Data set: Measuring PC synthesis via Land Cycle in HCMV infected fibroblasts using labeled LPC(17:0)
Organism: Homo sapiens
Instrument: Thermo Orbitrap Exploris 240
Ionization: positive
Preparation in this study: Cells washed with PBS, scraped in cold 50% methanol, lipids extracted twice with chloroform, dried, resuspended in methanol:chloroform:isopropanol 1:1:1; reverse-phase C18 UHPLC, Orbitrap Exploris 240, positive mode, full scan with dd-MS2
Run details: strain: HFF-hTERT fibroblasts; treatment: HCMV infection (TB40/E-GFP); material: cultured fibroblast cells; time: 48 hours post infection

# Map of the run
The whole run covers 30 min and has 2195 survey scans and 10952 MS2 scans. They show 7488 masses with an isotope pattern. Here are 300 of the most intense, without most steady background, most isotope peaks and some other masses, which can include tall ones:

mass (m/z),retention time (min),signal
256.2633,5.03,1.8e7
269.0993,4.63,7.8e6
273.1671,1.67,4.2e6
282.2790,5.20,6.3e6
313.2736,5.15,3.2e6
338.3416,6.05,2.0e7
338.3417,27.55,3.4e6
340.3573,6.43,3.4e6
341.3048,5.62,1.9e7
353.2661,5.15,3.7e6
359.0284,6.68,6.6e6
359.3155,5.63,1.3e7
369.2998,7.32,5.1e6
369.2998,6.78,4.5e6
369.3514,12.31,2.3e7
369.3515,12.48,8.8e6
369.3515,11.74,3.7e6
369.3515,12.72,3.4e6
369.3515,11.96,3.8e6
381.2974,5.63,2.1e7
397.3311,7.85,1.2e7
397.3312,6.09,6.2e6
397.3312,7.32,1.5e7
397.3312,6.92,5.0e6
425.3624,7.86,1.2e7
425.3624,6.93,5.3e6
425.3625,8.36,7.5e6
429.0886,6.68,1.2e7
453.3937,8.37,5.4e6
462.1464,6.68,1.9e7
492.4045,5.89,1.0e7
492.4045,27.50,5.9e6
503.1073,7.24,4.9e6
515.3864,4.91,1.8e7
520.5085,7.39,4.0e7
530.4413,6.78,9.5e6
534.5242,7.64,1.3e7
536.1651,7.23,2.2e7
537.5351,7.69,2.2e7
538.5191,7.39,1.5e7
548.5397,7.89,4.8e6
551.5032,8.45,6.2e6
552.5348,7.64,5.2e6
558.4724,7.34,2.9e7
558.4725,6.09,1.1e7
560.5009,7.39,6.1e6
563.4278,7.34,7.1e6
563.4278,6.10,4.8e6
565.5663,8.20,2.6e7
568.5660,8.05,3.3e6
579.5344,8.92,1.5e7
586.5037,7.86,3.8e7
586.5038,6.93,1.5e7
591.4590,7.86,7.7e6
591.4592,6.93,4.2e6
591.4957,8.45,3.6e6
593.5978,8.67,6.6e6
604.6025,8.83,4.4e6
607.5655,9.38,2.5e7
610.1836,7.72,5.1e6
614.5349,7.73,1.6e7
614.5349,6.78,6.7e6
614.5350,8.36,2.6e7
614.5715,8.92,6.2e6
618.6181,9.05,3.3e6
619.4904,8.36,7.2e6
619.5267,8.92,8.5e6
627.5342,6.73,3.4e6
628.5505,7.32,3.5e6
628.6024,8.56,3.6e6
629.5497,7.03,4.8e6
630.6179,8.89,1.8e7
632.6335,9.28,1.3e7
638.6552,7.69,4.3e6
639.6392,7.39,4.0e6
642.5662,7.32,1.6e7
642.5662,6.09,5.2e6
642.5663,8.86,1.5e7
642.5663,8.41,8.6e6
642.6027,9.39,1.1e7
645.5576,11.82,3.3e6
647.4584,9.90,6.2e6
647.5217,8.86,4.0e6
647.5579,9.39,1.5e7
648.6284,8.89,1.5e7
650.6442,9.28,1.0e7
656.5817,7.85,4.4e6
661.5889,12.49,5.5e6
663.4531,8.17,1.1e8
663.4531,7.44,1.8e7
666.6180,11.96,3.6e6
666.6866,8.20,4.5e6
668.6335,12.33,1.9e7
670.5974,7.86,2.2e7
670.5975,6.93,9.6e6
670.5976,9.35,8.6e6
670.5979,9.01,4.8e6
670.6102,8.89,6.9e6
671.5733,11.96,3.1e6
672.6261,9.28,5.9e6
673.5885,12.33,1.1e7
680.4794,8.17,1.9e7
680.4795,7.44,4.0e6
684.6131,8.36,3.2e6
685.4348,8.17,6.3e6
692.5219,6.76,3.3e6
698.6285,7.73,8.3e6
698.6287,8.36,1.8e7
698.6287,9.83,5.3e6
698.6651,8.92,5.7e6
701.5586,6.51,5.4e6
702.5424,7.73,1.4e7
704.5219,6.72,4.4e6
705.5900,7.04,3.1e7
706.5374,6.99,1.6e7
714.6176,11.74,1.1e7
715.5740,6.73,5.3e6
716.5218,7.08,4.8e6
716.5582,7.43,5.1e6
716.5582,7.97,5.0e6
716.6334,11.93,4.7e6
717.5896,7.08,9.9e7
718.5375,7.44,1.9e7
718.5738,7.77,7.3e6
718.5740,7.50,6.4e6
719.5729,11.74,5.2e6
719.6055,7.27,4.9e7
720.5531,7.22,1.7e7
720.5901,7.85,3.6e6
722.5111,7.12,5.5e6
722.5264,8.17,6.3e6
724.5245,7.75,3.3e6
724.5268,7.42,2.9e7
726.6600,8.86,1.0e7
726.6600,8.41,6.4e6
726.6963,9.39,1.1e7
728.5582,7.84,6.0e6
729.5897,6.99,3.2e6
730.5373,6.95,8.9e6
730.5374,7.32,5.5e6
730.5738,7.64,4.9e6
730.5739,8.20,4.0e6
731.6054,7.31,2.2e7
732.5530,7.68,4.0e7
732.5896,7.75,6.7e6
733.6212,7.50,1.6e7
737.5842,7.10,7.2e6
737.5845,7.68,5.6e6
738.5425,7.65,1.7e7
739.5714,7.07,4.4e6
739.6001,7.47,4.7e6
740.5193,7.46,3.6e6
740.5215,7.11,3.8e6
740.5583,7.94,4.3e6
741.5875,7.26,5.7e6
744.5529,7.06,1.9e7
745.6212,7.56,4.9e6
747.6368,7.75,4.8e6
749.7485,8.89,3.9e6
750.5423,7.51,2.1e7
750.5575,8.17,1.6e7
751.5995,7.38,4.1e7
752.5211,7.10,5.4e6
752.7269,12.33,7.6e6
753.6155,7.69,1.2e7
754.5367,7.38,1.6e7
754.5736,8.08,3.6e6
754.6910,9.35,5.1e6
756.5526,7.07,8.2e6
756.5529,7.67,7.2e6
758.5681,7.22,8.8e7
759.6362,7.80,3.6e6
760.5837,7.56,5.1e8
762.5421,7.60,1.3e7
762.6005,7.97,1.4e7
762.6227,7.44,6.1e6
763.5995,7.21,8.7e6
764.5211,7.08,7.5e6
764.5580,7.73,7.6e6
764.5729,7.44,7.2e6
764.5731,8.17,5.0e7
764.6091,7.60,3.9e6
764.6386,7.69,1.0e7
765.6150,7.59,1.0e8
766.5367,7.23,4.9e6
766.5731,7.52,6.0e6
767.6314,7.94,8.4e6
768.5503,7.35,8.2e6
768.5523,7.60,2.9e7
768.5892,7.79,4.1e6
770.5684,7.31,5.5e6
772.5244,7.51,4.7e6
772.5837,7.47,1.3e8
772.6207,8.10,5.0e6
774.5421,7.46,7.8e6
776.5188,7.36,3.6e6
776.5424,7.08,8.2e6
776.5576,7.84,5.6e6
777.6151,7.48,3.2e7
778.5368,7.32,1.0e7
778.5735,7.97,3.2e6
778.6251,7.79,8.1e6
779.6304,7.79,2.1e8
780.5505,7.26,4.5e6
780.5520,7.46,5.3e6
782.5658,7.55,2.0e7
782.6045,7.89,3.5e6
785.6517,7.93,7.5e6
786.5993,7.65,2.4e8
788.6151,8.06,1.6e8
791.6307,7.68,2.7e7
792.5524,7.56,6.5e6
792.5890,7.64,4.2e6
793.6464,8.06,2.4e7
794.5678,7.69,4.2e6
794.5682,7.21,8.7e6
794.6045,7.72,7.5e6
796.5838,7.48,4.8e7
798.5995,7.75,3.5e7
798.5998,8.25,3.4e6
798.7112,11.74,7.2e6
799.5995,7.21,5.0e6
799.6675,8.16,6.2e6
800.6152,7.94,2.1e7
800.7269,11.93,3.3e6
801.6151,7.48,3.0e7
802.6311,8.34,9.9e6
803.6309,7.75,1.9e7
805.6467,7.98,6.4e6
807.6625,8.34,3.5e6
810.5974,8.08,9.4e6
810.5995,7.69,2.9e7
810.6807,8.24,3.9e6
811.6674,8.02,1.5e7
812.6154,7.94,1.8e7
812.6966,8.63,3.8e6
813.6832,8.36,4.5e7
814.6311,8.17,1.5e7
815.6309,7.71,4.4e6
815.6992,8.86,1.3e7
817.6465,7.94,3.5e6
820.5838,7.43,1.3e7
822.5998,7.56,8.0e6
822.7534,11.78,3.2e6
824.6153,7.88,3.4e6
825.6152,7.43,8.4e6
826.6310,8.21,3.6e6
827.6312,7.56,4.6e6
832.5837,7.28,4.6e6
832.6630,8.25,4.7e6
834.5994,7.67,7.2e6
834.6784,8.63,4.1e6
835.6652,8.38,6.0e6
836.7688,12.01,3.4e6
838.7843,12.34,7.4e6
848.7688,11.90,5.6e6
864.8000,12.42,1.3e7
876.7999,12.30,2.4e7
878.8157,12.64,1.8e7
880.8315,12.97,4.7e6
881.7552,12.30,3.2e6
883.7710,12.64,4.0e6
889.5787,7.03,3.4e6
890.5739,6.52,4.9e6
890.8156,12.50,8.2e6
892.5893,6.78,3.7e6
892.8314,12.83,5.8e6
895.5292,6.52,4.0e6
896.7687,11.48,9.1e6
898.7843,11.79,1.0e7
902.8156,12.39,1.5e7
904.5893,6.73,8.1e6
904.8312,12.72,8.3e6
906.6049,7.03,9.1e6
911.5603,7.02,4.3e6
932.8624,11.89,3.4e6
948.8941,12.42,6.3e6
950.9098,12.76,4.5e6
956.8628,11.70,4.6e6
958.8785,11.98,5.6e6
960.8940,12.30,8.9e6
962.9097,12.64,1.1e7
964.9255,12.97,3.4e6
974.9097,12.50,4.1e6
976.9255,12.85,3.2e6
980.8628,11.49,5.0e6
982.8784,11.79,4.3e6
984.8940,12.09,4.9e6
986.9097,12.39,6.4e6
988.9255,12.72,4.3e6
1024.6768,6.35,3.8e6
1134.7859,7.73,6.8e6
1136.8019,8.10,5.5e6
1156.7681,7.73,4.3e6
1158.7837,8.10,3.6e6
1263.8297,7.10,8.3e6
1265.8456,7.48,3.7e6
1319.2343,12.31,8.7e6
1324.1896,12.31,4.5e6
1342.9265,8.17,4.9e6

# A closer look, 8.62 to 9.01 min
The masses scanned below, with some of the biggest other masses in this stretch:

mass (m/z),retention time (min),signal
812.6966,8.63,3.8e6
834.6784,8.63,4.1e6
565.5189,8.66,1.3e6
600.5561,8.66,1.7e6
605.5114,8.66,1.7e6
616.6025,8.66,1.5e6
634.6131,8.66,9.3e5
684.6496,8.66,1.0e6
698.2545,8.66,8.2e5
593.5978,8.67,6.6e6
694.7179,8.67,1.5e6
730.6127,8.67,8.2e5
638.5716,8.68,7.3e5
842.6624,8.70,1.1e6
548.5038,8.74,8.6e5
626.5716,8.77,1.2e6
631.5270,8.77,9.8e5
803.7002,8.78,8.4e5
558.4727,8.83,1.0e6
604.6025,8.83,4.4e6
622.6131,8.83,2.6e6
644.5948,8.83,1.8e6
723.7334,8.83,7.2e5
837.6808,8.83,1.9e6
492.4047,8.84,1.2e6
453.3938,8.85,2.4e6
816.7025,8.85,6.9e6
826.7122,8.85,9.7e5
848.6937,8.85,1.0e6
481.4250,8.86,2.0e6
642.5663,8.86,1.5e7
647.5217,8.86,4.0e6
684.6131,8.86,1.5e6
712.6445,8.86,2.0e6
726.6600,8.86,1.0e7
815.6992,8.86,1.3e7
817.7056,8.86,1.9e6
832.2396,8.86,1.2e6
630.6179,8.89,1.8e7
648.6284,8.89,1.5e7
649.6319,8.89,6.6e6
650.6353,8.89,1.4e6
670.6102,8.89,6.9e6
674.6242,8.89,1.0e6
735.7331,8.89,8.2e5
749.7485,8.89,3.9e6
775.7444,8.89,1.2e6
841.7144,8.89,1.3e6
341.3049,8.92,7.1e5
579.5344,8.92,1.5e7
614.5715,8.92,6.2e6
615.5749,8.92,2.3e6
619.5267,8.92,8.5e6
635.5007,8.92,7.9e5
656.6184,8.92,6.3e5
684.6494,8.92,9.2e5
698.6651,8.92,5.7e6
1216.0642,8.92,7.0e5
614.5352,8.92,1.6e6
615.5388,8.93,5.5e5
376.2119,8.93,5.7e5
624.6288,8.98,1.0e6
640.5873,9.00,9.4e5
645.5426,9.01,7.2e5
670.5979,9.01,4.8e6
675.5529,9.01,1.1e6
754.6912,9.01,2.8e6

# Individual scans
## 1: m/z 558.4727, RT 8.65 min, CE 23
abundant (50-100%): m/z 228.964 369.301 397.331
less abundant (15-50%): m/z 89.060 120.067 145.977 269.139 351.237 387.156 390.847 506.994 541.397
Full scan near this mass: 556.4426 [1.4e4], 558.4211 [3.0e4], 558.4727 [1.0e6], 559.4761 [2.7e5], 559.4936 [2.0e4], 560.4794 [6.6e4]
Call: Ion formula probably C32H64NO6+.

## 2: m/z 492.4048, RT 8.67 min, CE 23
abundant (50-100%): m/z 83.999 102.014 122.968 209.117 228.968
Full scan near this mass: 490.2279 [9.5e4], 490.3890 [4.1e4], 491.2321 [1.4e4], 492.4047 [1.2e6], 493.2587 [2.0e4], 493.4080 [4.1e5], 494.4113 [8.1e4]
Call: Ion formula probably C30H54NO4+. Some main peaks are unassigned, so the spectrum may be mixed.

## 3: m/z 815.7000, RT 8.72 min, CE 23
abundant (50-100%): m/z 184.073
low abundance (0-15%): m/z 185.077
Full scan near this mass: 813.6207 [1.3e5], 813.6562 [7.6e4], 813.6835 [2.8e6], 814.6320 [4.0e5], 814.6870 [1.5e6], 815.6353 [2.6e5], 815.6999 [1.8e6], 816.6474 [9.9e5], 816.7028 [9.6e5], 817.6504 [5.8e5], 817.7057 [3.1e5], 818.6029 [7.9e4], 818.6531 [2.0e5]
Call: [M+H]+ of SM 42:1;O2, C47H95N2O6P. Estimated probability 0.97.
Annotated peaks: 184.073 C5H15NO4P+

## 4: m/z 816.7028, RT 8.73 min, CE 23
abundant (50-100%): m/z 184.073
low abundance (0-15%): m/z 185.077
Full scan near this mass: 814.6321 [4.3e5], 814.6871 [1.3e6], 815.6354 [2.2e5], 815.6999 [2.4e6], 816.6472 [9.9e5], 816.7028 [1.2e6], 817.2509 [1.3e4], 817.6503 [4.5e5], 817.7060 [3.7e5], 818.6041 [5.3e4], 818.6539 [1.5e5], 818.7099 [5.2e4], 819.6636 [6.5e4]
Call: [M+H]+ of SM 42:1;O2, C47H95N2O6P. The selected precursor is its M+1 isotope peak. Estimated probability 0.90.

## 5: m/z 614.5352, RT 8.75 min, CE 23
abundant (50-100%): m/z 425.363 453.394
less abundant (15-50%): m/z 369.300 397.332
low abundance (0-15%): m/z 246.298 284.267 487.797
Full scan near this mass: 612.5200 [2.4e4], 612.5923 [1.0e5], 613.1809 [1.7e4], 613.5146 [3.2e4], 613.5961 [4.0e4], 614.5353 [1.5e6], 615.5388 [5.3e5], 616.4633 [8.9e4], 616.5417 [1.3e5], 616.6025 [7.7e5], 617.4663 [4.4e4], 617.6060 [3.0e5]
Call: Likely formula C36H68O6 ([M+NH4]+, ion C36H72NO6+). Estimated probability 0.98. Class: Glycerolipids.
Annotated peaks: 453.394 C28H53O4+ | 425.363 C26H49O4+ | 397.332 C24H45O4+ | 369.300 C22H41O4+

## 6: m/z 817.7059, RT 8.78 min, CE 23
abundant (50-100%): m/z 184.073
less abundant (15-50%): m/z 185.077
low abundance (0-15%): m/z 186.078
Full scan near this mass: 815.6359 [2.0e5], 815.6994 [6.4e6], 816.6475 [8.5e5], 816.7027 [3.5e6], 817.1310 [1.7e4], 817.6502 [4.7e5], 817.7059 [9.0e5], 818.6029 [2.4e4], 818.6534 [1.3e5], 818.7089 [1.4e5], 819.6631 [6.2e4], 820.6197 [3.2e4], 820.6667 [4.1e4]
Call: Likely the lipid SM 42:1;O2 (C47H95N2O6P, [M+H]+). The selected precursor is its M+2 isotope peak. Estimated probability 0.79.

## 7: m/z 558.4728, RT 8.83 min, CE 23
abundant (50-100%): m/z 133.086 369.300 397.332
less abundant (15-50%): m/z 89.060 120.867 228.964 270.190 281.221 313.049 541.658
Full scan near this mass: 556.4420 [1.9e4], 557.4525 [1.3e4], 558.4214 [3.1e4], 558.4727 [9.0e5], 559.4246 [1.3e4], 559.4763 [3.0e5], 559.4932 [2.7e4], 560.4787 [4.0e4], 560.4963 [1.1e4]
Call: Ion formula probably C32H64NO6+.
Annotated peaks: 397.332 C24H45O4+ | 369.300 C22H41O4+

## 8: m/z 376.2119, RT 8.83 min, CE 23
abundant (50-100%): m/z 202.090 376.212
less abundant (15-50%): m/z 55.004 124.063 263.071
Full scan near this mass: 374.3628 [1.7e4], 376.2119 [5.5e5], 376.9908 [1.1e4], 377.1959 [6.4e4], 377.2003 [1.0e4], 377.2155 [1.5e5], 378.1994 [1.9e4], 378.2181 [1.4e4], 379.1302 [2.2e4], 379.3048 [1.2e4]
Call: Ion formula probably C21H30NO5+. This scan alone may not settle the call.

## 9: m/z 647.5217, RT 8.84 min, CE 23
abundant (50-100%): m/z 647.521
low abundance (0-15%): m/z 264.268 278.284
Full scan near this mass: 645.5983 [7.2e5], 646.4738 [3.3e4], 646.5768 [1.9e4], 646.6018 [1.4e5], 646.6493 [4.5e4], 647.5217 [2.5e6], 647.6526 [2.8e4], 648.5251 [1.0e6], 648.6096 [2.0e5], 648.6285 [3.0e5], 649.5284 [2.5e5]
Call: Composition C38H72NaO6+; not identified further. Another ion of the same compound would help confirm this.

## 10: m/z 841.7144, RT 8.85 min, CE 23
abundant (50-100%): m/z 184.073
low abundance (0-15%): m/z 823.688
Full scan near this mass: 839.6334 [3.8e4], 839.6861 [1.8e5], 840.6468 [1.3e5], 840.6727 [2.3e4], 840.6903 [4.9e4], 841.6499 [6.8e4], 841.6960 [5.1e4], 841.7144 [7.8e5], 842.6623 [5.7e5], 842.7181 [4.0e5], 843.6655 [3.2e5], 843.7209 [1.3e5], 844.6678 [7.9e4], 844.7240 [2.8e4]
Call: A weak lead: SM 44:2;O2, C49H97N2O6P, [M+H]+. Estimated probability 0.58.
Annotated peaks: 184.073 C5H15NO4P+

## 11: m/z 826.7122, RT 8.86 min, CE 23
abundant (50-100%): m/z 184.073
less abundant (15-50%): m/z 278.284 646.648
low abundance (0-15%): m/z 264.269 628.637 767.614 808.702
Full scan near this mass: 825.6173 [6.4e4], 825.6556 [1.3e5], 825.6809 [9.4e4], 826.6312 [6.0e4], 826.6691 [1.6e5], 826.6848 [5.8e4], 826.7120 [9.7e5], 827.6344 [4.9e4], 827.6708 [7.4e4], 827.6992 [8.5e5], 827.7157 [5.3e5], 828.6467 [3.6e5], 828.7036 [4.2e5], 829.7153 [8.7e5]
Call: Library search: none. No confident formula. Precursor loses H2O to 808.702, C6H12O6 to 646.648.

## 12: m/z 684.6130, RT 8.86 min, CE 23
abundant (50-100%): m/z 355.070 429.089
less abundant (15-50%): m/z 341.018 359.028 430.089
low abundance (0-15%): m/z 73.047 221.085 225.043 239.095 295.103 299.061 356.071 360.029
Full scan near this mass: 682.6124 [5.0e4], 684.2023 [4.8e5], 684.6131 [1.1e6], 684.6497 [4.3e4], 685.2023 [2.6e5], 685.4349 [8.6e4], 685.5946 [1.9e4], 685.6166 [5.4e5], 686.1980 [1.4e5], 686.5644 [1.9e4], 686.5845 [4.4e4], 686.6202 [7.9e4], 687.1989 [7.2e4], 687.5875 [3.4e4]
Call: Reads as siloxane background ion. Estimated probability 0.95.

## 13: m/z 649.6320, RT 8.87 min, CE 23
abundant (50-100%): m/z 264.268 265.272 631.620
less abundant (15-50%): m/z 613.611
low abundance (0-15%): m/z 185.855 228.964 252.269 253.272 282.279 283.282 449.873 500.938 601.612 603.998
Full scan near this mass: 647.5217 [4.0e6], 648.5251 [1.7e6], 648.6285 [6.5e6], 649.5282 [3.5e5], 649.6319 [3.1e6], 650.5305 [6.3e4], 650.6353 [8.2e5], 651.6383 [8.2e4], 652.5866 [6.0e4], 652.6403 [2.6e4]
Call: Composition C42H82NO3+; not identified further. The selected precursor is its M+1 isotope peak.

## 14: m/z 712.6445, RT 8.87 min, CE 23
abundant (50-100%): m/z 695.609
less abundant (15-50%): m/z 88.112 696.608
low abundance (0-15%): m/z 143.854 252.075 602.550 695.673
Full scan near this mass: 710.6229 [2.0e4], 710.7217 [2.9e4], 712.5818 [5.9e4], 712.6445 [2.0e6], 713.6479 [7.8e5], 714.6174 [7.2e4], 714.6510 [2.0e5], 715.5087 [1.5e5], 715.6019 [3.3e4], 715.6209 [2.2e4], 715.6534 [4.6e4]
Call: Ion formula probably C43H86NO6+. This scan alone may not settle the call.

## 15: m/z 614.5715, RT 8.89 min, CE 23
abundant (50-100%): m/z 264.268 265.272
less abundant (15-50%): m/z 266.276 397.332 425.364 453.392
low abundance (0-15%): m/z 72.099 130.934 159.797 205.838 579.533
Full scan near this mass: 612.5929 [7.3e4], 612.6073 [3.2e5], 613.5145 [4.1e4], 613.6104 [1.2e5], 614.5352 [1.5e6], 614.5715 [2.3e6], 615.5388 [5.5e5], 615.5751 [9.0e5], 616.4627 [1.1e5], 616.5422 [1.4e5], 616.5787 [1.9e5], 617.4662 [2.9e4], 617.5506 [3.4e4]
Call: Ion formula probably C37H76NO5+. Some main peaks are unassigned, so the spectrum may be mixed.

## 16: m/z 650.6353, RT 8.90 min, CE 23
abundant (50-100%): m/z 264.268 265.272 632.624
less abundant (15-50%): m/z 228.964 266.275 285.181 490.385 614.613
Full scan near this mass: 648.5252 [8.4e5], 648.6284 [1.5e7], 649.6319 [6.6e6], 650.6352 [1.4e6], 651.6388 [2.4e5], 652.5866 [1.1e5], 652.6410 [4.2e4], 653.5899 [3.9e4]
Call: Ion formula probably C42H82NO3+. The selected precursor is its M+2 isotope peak.

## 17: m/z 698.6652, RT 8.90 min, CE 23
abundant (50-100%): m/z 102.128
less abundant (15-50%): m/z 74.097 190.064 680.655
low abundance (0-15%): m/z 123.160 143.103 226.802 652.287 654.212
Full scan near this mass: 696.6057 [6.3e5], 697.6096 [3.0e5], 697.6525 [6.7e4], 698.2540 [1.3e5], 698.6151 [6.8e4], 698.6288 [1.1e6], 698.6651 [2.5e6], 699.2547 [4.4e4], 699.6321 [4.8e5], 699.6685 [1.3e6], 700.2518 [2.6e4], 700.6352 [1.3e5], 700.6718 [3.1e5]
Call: Composition C43H88NO5+; not identified further. Estimated probability 0.93.
Annotated peaks: 680.655 C43H86NO4+ (H2O lost) | 102.128 C6H16N+ | 74.097 C4H12N+

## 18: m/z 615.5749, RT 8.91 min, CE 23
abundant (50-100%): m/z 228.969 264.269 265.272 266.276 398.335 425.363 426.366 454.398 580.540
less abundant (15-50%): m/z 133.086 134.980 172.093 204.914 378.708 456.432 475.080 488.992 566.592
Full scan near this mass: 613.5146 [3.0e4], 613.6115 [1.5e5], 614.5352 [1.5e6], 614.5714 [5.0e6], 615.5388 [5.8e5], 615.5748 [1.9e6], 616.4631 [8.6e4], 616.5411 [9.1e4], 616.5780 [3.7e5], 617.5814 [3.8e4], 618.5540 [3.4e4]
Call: Ion formula probably C37H76NO5+. The selected precursor is its M+1 isotope peak.

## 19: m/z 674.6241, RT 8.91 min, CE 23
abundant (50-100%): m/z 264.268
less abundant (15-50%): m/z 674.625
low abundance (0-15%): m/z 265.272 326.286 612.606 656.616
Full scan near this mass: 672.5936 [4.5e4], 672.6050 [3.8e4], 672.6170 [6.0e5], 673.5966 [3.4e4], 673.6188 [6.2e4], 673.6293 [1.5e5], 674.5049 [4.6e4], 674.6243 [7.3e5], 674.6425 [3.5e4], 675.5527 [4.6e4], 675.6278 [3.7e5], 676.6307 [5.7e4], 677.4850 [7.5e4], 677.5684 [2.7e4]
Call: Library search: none. Ranked ion formulas (unconfirmed): C47H80NO+, score 0.81. Top candidate: [M+H]+ of C47H79NO.

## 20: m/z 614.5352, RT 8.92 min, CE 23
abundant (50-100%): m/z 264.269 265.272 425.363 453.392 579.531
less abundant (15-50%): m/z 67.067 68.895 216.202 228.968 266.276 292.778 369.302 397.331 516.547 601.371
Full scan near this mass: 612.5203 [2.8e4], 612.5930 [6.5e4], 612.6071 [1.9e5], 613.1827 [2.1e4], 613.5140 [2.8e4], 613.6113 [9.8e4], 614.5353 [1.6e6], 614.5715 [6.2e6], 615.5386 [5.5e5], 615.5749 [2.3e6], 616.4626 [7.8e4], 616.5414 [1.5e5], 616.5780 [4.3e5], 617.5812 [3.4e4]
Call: Composition C36H72NO6+; not identified further. The spectrum may be mixed.

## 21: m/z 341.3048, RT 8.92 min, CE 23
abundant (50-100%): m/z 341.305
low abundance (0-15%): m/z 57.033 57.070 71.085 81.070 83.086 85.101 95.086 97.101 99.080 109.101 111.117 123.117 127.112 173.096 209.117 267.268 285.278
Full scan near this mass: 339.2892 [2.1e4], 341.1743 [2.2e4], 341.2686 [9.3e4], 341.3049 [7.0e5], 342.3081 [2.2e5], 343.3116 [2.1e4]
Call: Likely the lipid MG 18:0 (C21H42O4, [M+H-H2O]+). Estimated probability 0.80.
Annotated peaks: 341.305 C21H41O3+ (precursor) | 285.278 C18H37O2+ (C3H4O lost) | 267.268 C18H35O+ (C3H6O2 lost) | 127.112 C8H15O+ | 123.117 C9H15+ | 111.117 C8H15+ | 109.101 C8H13+ | 99.080 C6H11O+ | 97.101 C7H13+ | 95.086 C7H11+ | 85.101 C6H13+ | 83.086 C6H11+ | 81.070 C6H9+ | 71.085 C5H11+ | 57.070 C4H9+ | 57.033 C3H5O+

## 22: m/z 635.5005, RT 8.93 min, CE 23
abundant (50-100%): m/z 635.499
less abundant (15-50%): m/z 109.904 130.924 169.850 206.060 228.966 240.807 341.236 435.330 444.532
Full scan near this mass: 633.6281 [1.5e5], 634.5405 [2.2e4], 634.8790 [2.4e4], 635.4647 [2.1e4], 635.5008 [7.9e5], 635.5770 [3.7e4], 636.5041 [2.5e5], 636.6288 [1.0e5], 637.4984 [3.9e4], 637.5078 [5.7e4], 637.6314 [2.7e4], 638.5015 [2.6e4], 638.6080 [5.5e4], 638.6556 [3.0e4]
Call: Appears at about the same time as scan 15, and together they fit one molecule, C37H72O5, as [M+NH4]+ there and [M+K]+ here. Going by this scan only: Reads as inorganic or metal-containing ion. Estimated probability 0.65.

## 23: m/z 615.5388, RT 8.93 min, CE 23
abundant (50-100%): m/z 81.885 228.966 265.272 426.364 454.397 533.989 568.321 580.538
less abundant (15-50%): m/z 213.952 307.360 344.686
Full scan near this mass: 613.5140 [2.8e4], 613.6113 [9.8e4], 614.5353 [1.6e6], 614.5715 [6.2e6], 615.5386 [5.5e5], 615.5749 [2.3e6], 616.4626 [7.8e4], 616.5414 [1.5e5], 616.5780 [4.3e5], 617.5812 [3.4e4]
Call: Composition C36H72NO6+; not identified further. The selected precursor is its M+1 isotope peak. The spectrum may be mixed.

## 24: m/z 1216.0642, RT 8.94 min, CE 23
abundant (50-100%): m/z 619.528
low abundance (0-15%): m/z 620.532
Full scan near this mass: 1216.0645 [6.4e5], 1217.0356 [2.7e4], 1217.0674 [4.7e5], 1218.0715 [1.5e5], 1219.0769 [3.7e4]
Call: Elutes with scan 15, and together they fit one molecule, C37H72O5, as [M+NH4]+ there and [2M+Na]+ here. The ion is then C74H144NaO10+.

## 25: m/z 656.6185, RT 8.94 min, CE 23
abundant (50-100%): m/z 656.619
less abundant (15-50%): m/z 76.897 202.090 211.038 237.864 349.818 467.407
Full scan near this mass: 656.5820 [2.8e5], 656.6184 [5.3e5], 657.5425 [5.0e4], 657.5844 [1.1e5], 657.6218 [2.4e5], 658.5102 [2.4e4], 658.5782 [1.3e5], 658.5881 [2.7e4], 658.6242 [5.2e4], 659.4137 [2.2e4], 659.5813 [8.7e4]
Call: Ion formula probably C40H82NO5+. This scan alone may not settle the call.

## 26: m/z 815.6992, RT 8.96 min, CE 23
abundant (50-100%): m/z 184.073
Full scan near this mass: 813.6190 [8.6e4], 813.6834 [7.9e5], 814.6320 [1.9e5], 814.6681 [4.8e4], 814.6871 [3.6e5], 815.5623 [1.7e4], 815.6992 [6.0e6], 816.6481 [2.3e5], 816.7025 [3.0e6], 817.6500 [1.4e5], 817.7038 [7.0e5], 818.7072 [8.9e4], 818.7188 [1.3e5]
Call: Likely the lipid SM 42:1;O2 (C47H95N2O6P, [M+H]+). Estimated probability 0.88.
Annotated peaks: 184.073 C5H15NO4P+

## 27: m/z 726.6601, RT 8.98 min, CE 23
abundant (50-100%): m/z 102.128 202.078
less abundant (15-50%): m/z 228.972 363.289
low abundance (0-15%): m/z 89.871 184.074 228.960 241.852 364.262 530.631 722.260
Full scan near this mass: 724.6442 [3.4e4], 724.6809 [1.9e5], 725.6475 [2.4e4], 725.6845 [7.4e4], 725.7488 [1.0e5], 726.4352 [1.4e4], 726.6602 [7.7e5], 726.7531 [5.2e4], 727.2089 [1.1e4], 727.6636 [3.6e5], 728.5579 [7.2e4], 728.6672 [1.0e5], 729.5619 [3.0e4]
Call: Ion formula probably C44H88NO6+. Estimated probability 0.67.
Annotated peaks: 363.289 C23H39O3+

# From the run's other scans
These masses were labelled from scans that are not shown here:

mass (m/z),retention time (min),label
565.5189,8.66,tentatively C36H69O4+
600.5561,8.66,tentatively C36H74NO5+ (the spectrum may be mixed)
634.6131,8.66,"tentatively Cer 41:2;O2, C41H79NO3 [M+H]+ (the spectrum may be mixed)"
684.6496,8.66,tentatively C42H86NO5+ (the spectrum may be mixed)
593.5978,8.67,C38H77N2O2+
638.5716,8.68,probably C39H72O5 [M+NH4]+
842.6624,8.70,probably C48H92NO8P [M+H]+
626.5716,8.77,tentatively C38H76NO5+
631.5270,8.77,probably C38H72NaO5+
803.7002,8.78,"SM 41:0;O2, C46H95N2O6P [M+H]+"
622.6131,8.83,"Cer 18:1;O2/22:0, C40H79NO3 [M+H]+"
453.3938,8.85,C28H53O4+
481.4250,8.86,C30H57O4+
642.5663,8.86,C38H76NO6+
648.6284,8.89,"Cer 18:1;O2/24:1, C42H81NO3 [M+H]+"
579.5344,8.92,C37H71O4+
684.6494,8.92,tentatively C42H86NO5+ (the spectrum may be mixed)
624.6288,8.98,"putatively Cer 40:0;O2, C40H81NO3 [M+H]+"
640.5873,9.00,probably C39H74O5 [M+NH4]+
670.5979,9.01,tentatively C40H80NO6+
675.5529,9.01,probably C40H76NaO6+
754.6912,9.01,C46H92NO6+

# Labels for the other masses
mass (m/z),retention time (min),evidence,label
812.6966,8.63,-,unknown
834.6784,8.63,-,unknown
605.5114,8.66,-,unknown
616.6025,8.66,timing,probably [M+H-H2O]+ of the molecule that gives 634.6131 (tentatively Cer 41:2;O2)
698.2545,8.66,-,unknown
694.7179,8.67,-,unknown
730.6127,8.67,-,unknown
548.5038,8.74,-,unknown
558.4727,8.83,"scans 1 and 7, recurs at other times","tentatively C32H64NO6+ (perhaps background, or a peak's tail)"
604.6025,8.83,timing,probably [M+H-H2O]+ of the molecule that gives 622.6131 (Cer 18:1;O2/22:0)
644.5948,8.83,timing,probably [M+Na]+ of the molecule that gives 622.6131 (Cer 18:1;O2/22:0)
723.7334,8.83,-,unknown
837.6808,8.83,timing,probably [M+Na]+ of the molecule that gives 815.6992 (SM 42:1;O2)
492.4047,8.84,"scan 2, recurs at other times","tentatively C30H54NO4+ (the spectrum may be mixed) (perhaps background, or a peak's tail)"
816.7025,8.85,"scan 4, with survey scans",probably an isotope peak of 815.6992
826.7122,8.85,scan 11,unknown
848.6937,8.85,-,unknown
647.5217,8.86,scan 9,probably C38H72NaO6+
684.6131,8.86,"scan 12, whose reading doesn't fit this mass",unknown
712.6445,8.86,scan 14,tentatively C43H86NO6+
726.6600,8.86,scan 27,tentatively C44H88NO6+
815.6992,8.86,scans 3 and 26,"SM 42:1;O2, C47H95N2O6P [M+H]+"
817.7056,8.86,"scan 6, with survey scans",probably an isotope peak of 815.6992
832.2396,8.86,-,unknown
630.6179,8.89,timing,probably [M+H-H2O]+ of the molecule that gives 648.6284 (Cer 18:1;O2/24:1)
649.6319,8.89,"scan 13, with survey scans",probably an isotope peak of 648.6284
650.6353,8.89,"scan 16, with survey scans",probably an isotope peak of 648.6284
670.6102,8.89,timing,probably [M+Na]+ of the molecule that gives 648.6284 (Cer 18:1;O2/24:1)
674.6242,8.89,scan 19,unknown
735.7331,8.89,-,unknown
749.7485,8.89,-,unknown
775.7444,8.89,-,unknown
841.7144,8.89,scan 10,"tentatively SM 44:2;O2, C49H97N2O6P [M+H]+"
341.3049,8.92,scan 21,"likely MG 18:0, C21H42O4 [M+H-H2O]+"
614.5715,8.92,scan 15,"tentatively C37H76NO5+ (the spectrum may be mixed), which with 619.5267, 635.5007 and 1216.0642 fits [M+NH4]+ of C37H72O5"
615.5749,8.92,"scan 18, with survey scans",probably an isotope peak of 614.5715
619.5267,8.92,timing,probably [M+Na]+ of the molecule that gives 614.5715 (tentatively C37H72O5)
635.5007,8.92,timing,probably [M+K]+ of the molecule that gives 614.5715 (tentatively C37H72O5)
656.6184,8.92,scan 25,tentatively C40H82NO5+
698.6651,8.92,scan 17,C43H88NO5+
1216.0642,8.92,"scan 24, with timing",probably [2M+Na]+ of the molecule that gives 614.5715 (tentatively C37H72O5)
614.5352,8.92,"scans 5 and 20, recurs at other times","probably C36H68O6 [M+NH4]+ (perhaps background, or a peak's tail)"
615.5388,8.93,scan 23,perhaps an isotope peak of C36H72NO6+
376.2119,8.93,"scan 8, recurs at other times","tentatively C21H30NO5+ (perhaps background, or a peak's tail)"
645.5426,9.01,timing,probably [M+Na]+ of the molecule that gives 640.5873 (C39H74O5)

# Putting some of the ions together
- At 8.66 min, 2 masses probably come from one molecule, tentatively Cer 41:2;O2 (C41H79NO3): 634.6131 [M+H]+ and 616.6025 [M+H-H2O]+.
- At 8.83 min, 3 masses probably come from one molecule, Cer 18:1;O2/22:0 (C40H79NO3): 622.6131 [M+H]+, 644.5948 [M+Na]+ and 604.6025 [M+H-H2O]+.
- At 8.86 min, 2 masses probably come from one molecule, SM 42:1;O2 (C47H95N2O6P): 815.6992 [M+H]+ and 837.6808 [M+Na]+.
- At 8.89 min, 3 masses probably come from one molecule, Cer 18:1;O2/24:1 (C42H81NO3): 648.6284 [M+H]+, 670.6102 [M+Na]+ and 630.6179 [M+H-H2O]+.
- At 8.92 min, 4 masses probably come from one molecule, C37H72O5: 614.5715 [M+NH4]+, 619.5267 [M+Na]+, 635.5007 [M+K]+ and 1216.0642 [2M+Na]+.
- At 9.00 min, 2 masses probably come from one molecule, C39H74O5: 640.5873 [M+NH4]+ and 645.5426 [M+Na]+.